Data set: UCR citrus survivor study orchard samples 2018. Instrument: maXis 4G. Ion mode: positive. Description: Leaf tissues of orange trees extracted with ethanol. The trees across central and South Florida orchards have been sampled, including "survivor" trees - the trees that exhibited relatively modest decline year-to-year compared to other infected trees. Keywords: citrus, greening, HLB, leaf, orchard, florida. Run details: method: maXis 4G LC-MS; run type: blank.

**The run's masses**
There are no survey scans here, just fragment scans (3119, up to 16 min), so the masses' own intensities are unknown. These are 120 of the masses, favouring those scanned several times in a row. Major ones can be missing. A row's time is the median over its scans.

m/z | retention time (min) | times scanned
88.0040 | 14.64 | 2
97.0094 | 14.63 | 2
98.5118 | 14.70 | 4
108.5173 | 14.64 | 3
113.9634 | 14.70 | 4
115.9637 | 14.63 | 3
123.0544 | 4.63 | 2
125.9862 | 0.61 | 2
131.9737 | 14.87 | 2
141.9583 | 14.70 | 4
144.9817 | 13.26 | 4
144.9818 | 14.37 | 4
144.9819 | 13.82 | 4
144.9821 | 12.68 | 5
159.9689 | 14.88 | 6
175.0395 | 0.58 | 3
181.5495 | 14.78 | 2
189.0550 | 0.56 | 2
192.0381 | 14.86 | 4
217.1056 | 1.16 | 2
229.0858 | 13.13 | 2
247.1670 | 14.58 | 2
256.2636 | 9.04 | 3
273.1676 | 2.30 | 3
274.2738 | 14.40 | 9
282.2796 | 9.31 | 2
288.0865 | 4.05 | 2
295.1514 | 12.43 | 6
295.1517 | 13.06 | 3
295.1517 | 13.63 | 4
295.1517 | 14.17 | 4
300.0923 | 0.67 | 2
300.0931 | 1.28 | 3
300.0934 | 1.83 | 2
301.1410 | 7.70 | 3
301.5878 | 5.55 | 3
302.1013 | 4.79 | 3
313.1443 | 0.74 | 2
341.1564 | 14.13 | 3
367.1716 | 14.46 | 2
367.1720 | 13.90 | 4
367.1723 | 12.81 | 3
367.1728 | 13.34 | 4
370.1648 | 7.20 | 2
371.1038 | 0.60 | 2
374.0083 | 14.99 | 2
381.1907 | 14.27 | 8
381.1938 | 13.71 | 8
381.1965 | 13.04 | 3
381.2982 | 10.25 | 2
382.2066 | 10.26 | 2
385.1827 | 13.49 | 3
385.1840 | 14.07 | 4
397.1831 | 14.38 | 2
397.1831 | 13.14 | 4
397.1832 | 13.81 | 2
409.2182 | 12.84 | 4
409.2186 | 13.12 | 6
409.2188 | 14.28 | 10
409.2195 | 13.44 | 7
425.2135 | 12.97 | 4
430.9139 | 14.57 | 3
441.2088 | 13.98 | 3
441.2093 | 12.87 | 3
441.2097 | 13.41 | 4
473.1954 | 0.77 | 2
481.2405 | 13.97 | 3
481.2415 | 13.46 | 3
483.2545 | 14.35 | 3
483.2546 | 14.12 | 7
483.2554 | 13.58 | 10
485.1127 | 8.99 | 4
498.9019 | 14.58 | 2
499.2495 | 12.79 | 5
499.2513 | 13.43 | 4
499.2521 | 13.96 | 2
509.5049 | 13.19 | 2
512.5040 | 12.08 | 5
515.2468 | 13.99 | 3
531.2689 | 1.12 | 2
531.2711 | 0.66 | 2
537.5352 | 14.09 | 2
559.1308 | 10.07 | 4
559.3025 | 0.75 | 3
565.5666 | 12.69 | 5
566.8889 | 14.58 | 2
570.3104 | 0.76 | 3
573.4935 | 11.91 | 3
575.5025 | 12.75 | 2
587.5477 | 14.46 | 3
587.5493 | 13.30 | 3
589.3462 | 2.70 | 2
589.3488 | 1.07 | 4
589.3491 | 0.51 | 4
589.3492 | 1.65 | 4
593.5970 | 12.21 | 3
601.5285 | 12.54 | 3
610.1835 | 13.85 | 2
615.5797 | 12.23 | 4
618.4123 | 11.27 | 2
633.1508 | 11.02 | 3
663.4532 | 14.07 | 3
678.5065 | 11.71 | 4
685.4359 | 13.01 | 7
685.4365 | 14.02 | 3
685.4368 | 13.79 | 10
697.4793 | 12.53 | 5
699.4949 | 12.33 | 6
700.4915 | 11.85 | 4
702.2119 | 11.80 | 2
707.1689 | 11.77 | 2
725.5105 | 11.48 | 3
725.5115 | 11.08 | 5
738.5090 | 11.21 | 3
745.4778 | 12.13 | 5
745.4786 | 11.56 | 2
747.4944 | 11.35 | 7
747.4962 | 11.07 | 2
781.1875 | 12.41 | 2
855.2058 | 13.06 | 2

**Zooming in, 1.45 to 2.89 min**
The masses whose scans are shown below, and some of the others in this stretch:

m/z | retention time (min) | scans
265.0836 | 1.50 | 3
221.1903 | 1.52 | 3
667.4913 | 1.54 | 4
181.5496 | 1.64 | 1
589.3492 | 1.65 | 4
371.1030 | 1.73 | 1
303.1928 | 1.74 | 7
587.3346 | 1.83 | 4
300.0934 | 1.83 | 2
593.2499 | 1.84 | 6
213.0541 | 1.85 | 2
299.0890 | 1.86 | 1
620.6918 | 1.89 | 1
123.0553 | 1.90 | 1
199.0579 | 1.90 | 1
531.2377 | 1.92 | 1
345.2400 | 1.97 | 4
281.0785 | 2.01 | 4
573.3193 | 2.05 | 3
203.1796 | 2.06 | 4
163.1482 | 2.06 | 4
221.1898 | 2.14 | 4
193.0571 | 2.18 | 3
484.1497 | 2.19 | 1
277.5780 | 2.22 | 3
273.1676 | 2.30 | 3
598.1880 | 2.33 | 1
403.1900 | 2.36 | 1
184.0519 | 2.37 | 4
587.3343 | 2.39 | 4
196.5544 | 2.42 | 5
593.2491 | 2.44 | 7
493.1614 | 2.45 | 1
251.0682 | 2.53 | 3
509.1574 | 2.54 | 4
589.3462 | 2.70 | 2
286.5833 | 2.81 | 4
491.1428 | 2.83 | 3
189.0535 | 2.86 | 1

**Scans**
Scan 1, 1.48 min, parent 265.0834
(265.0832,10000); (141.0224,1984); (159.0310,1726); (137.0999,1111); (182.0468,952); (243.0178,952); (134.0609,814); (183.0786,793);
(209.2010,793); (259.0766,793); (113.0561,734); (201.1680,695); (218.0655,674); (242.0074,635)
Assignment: Composition C15H14NaO3+; not identified further. Another ion of the same compound would help confirm this.

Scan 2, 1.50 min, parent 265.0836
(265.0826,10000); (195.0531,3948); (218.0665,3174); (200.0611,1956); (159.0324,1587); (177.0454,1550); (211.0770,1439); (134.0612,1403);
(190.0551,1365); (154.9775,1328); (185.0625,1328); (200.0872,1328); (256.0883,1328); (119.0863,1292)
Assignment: Composition C15H14NaO3+; not identified further. Another ion of the same compound would help confirm this. Some main peaks are unassigned, so the spectrum may be mixed.

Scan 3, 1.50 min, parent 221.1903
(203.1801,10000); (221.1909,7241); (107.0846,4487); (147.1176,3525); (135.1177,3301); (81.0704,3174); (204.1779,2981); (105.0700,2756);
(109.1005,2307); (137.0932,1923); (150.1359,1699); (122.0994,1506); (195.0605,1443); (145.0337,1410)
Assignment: Composition C15H25O+; not identified further.
Annotated peaks: 221.1909: C15H25O+ (precursor); 203.1801: C15H23+; 147.1176: C11H15+; 135.1177: C10H15+; 109.1005: C8H13+; 107.0846: C8H11+; 105.0700: C8H9+; 81.0704: C6H9+

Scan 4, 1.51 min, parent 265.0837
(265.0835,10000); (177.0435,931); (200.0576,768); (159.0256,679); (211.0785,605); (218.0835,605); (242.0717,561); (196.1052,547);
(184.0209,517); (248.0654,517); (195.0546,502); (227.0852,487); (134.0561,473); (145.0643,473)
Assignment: Composition C15H14NaO3+; not identified further. Another ion of the same compound would help confirm this.

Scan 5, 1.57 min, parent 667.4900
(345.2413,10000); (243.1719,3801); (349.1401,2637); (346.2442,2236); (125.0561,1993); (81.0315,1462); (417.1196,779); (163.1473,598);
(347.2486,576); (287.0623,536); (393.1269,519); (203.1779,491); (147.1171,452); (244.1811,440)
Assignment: Ion formula probably C40H68NaO6+.
Annotated peaks: 243.1719: C15H24NaO+; 163.1473: C12H19+; 147.1171: C11H15+; 81.0315: C3H6NaO+

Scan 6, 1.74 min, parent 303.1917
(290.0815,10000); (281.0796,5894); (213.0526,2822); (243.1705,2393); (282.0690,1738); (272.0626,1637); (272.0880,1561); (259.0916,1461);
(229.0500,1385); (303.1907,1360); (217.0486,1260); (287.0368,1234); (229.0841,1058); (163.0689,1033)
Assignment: Losses from the precursor: C2H4O2 to 243.1705. Formula: undetermined. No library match.

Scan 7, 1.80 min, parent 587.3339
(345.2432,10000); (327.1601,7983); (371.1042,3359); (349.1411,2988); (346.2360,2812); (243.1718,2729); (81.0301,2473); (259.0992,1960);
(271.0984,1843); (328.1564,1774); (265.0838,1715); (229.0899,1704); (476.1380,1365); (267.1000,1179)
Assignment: Ion C35H48NaO6+, likely [M+Na]+ of C35H48O6; structure open. This scan alone may not settle the call.
Annotated peaks: 349.1411: C20H22NaO4+; 345.2432: C22H33O3+; 327.1601: C20H23O4+; 265.0838: C15H14NaO3+; 243.1718: C15H24NaO+; 81.0301: C3H6NaO+

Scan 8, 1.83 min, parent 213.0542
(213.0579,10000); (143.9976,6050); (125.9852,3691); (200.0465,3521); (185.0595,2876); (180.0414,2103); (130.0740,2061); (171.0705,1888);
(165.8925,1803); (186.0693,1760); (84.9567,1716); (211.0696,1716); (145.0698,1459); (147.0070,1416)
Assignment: Losses from the precursor: CO to 185.0595. Formula: undetermined. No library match.

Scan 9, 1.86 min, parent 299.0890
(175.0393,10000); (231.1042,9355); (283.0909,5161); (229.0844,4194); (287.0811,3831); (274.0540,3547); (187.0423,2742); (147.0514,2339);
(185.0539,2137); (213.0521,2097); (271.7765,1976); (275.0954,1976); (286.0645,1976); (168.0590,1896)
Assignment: Ion formula probably C15H16NaO5+. Some main peaks are unassigned, so the spectrum may be mixed.

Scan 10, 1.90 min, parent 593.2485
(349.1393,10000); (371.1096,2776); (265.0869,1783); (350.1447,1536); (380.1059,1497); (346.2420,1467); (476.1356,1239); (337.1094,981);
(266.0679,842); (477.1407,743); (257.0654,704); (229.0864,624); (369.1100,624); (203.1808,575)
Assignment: Formula C33H34F2N2O6 ([M+H]+), rings plus double bonds: 17. No structure assigned.
Annotated peaks: 477.1407: C30H19F2N2O2+; 476.1356: C26H21FN2O6+•; 371.1096: C21H17F2O4+; 203.1808: C12H24FO+

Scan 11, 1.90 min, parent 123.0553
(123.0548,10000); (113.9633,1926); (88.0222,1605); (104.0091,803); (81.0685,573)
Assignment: Ion formula probably C6H7N2O+.

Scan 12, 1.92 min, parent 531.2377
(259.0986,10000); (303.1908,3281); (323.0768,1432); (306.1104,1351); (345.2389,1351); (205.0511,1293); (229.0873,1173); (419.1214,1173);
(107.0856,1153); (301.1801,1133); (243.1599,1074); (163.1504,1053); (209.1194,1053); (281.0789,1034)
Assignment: Fragments with one fitting formula: 107.0856 C8H11+. Formula: undetermined. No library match.

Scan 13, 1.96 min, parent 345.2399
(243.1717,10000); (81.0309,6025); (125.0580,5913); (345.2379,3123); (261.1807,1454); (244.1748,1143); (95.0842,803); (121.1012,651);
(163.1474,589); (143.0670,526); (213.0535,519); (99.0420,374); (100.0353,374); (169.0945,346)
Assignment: Ion C20H34NaO3+, likely [M+Na]+ of C20H34O3; structure open.
Candidates for C20H34O3 [M+Na]+, with the chance of each: 0.11 CC(C)CC(=O)OC1CC2(C)OC(C)(C)C1CC1C(C)CCC12; 0.05 CC1=CCC2(C)CCC(O)(C(C)C)C2C(OC(=O)CC(C)C)C1; 0.04 CCC(C)C(=O)OC(C)(C)C12CC3CC(C1)C(C(C)(C)O)(C3)C2; 0.80 something else
Annotated peaks: 345.2379: C20H34NaO3+ (precursor); 243.1717: C15H24NaO+; 163.1474: C12H19+; 143.0670: C5H12NaO3+; 125.0580: C5H10NaO2+; 121.1012: C9H13+; 81.0309: C3H6NaO+

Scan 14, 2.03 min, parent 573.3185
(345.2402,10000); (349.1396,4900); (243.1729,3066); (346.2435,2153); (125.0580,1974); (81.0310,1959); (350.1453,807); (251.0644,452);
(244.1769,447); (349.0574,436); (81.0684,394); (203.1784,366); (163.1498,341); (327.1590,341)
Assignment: Ion formula probably C34H46NaO6+.
Annotated peaks: 349.1396: C20H22NaO4+; 345.2402: C20H34NaO3+; 125.0580: C5H10NaO2+; 81.0310: C3H6NaO+

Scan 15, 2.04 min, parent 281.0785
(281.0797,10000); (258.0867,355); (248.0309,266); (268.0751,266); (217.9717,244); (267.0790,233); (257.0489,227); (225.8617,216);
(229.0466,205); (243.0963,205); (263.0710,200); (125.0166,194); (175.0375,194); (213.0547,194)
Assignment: Ion formula probably C15H14NaO4+. This scan alone may not settle the call.

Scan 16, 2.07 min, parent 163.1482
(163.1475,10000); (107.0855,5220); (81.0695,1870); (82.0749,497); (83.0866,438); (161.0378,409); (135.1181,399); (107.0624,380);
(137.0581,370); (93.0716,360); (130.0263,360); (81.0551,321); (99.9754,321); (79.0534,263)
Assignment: Composition C12H19+; not identified further. This scan alone may not settle the call.
Annotated peaks: 163.1475: C12H19+ (precursor); 107.0855: C8H11+; 81.0695: C6H9+; 79.0534: C6H7+

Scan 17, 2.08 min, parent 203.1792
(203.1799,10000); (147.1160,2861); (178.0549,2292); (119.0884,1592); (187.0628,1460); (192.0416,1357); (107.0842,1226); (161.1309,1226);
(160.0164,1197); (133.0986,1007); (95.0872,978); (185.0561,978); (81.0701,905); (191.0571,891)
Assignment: Composition C15H23+; not identified further.

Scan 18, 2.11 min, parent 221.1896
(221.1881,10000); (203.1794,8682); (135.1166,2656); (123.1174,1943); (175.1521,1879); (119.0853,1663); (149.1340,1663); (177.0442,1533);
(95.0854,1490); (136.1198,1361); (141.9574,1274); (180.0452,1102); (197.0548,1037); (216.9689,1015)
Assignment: Losses from the precursor: H2O to 203.1794. Candidate ion formulas, none certain: C15H25O+ 0.91. Under C15H25O+: fragment formulas: 203.1794 C15H23+, 135.1166 C10H15+, 123.1174 C9H15+, 119.0853 C9H11+, 95.0854 C7H11+. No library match.

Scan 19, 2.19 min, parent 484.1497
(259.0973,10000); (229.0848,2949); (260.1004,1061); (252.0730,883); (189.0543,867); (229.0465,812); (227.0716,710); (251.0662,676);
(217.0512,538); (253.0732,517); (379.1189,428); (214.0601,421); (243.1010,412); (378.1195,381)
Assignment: Candidate ion formulas, none certain: C27H22N3O6+ 0.09. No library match.

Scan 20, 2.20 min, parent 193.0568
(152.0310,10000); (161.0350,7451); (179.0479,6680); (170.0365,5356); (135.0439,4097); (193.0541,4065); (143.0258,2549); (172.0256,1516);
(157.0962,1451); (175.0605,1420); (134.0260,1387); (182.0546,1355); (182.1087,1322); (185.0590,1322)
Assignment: Reads as calcium adduct ion (CaC6H17O2S+).

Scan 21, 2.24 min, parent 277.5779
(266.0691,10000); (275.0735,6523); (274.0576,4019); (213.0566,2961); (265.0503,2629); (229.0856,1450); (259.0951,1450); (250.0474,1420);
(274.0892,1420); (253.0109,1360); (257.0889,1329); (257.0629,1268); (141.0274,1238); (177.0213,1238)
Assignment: Formula: undetermined. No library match.

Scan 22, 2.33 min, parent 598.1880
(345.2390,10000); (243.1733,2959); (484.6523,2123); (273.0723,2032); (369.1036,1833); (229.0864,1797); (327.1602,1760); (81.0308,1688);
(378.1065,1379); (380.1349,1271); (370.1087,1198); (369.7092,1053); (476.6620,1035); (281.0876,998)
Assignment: Candidate ion formulas, none certain: C25H32N3O14+ 0.38. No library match.

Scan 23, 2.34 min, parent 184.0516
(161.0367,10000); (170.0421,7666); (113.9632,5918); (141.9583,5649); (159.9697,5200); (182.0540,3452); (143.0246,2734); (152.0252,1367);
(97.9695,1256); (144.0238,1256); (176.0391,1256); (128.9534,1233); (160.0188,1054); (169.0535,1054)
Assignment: Losses from the precursor: CH4O to 152.0252. Formula: undetermined. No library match.

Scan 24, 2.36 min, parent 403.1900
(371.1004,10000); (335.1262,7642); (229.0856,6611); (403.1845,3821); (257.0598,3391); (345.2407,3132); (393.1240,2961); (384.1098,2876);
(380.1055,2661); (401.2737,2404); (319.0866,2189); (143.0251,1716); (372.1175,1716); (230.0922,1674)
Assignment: Losses from the precursor: C5H8 to 335.1262. Formula: undetermined. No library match.

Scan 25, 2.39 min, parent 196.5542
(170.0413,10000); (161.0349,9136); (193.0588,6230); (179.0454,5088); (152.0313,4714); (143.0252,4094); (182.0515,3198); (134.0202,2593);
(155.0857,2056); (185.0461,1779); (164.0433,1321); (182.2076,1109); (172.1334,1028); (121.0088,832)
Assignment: Formula: undetermined. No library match.

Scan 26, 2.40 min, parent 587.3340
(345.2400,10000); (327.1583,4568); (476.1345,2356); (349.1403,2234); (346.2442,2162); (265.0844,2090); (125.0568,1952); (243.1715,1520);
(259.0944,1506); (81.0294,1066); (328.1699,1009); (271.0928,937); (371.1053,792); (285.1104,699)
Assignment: Ion C35H48NaO6+, likely [M+Na]+ of C35H48O6; structure open. This scan alone may not settle the call.
Annotated peaks: 349.1403: C20H22NaO4+; 345.2400: C20H34NaO3+; 271.0928: C14H16NaO4+; 259.0944: C13H16NaO4+; 243.1715: C15H24NaO+; 125.0568: C5H10NaO2+

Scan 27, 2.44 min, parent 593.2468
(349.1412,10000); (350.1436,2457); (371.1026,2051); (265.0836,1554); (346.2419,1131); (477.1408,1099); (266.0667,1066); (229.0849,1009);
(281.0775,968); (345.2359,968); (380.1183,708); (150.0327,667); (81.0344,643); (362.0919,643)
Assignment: Formula C33H34F2N2O6 ([M+H]+), rings plus double bonds: 17. No structure assigned.
Annotated peaks: 477.1408: C30H19F2N2O2+; 349.1412: C23H19F2O+; 266.0667: C12H12NO6+; 265.0836: C9H14FN2O6+; 229.0849: C14H13O3+

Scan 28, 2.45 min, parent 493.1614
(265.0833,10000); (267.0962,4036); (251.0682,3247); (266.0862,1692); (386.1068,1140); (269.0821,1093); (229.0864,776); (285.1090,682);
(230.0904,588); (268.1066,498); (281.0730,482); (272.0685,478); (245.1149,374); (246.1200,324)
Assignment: Ion C29H26NaO6+, likely [M+Na]+ of C29H26O6; structure open.
Annotated peaks: 285.1090: C15H18NaO4+; 269.0821: C16H13O4+; 265.0833: C15H14NaO3+; 251.0682: C14H12NaO3+; 229.0864: C14H13O3+

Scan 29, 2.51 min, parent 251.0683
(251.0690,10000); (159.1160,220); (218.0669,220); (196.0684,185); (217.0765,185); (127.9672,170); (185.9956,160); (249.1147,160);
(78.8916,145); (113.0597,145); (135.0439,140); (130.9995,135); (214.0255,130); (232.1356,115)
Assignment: Ion formula probably C14H12NaO3+. Possibly formed in the source.

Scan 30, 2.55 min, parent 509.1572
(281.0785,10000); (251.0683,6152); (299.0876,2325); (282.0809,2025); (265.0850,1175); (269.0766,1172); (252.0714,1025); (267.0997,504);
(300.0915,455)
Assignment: Likely Limonin, CC1(C)OC2CC(=O)OCC23C1CC(=O)C1(C)C3CCC2(C)C(c3ccoc3)OC(=O)C3OC321 or a close isomer (C26H30O8, [M+K]+). Another ion of the same compound would help confirm this.
Annotated peaks: 299.0876: C12H20KO6+; 281.0785: C12H18KO5+; 267.0997: C12H20KO4+; 251.0683: C11H16KO4+

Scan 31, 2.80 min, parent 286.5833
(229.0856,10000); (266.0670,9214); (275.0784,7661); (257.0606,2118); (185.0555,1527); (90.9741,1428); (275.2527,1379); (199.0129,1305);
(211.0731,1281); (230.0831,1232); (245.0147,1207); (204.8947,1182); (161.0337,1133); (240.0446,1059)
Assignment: Formula: undetermined. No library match.

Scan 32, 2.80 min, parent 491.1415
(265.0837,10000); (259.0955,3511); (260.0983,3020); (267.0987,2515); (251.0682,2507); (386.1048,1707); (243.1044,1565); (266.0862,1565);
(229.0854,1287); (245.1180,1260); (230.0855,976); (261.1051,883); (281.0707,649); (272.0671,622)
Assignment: Candidate ion formulas, none certain: C22H27N4O5S2+ 0.08. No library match.

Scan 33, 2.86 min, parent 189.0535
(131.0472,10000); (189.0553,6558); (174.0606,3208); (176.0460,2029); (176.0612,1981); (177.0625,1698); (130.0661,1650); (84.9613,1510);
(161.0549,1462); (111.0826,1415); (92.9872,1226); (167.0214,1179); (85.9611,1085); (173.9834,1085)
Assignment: Composition C11H9O3+; not identified further. This scan alone may not settle the call. Some main peaks are unassigned, so the spectrum may be mixed.

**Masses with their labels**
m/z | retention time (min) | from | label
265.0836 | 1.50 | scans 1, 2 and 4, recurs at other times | probably C15H14NaO3+ (perhaps background, or a peak's tail)
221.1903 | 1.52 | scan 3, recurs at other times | C15H25O+ (perhaps background, or a peak's tail)
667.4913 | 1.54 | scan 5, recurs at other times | tentatively C40H68NaO6+ (perhaps background, or a peak's tail)
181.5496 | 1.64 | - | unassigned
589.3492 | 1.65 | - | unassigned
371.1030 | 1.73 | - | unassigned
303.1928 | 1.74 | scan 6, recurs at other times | unassigned (perhaps background, or a peak's tail)
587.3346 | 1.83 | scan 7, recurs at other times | probably C35H48O6 [M+Na]+ (perhaps background, or a peak's tail)
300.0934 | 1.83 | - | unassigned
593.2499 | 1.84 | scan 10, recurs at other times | probably C33H34F2N2O6 [M+H]+ (perhaps background, or a peak's tail)
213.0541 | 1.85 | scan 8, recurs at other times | unassigned (perhaps background, or a peak's tail)
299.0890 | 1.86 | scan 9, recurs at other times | tentatively C15H16NaO5+ (the spectrum may be mixed) (perhaps background, or a peak's tail)
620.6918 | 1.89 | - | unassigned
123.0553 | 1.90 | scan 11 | tentatively C6H7N2O+
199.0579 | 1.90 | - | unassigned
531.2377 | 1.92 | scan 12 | unassigned
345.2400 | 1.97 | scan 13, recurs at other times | probably C20H34O3 [M+Na]+ (perhaps background, or a peak's tail)
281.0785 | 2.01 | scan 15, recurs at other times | tentatively C15H14NaO4+ (perhaps background, or a peak's tail)
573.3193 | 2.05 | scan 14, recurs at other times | tentatively C34H46NaO6+ (perhaps background, or a peak's tail)
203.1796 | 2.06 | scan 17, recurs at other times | probably C15H23+ (perhaps background, or a peak's tail)
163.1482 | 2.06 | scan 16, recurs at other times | probably C12H19+ (perhaps background, or a peak's tail)
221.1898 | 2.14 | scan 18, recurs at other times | unassigned (perhaps background, or a peak's tail)
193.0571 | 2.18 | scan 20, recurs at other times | probably a calcium adduct ion (perhaps background, or a peak's tail)
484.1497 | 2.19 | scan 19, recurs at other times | unassigned (perhaps background, or a peak's tail)
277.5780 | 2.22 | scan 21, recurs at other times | unassigned (perhaps background, or a peak's tail)
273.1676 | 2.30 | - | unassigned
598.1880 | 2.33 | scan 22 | unassigned
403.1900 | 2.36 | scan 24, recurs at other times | unassigned (perhaps background, or a peak's tail)
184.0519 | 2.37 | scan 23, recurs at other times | unassigned (perhaps background, or a peak's tail)
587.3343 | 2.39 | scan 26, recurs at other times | probably C35H48O6 [M+Na]+ (perhaps background, or a peak's tail)
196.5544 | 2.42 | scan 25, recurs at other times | unassigned (perhaps background, or a peak's tail)
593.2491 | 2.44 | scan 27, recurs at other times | probably C33H34F2N2O6 [M+H]+ (perhaps background, or a peak's tail)
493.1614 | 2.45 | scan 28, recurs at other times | probably C29H26O6 [M+Na]+ (perhaps background, or a peak's tail)
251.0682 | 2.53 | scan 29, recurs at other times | tentatively C14H12NaO3+ (perhaps background, or a peak's tail)
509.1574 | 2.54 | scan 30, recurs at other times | likely Limonin or an isomer, C26H30O8 [M+K]+ (perhaps background, or a peak's tail)
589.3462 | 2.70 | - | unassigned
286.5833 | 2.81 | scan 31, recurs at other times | unassigned (perhaps background, or a peak's tail)
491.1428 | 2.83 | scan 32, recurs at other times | unassigned (perhaps background, or a peak's tail)
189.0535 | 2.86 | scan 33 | probably C11H9O3+ (the spectrum may be mixed)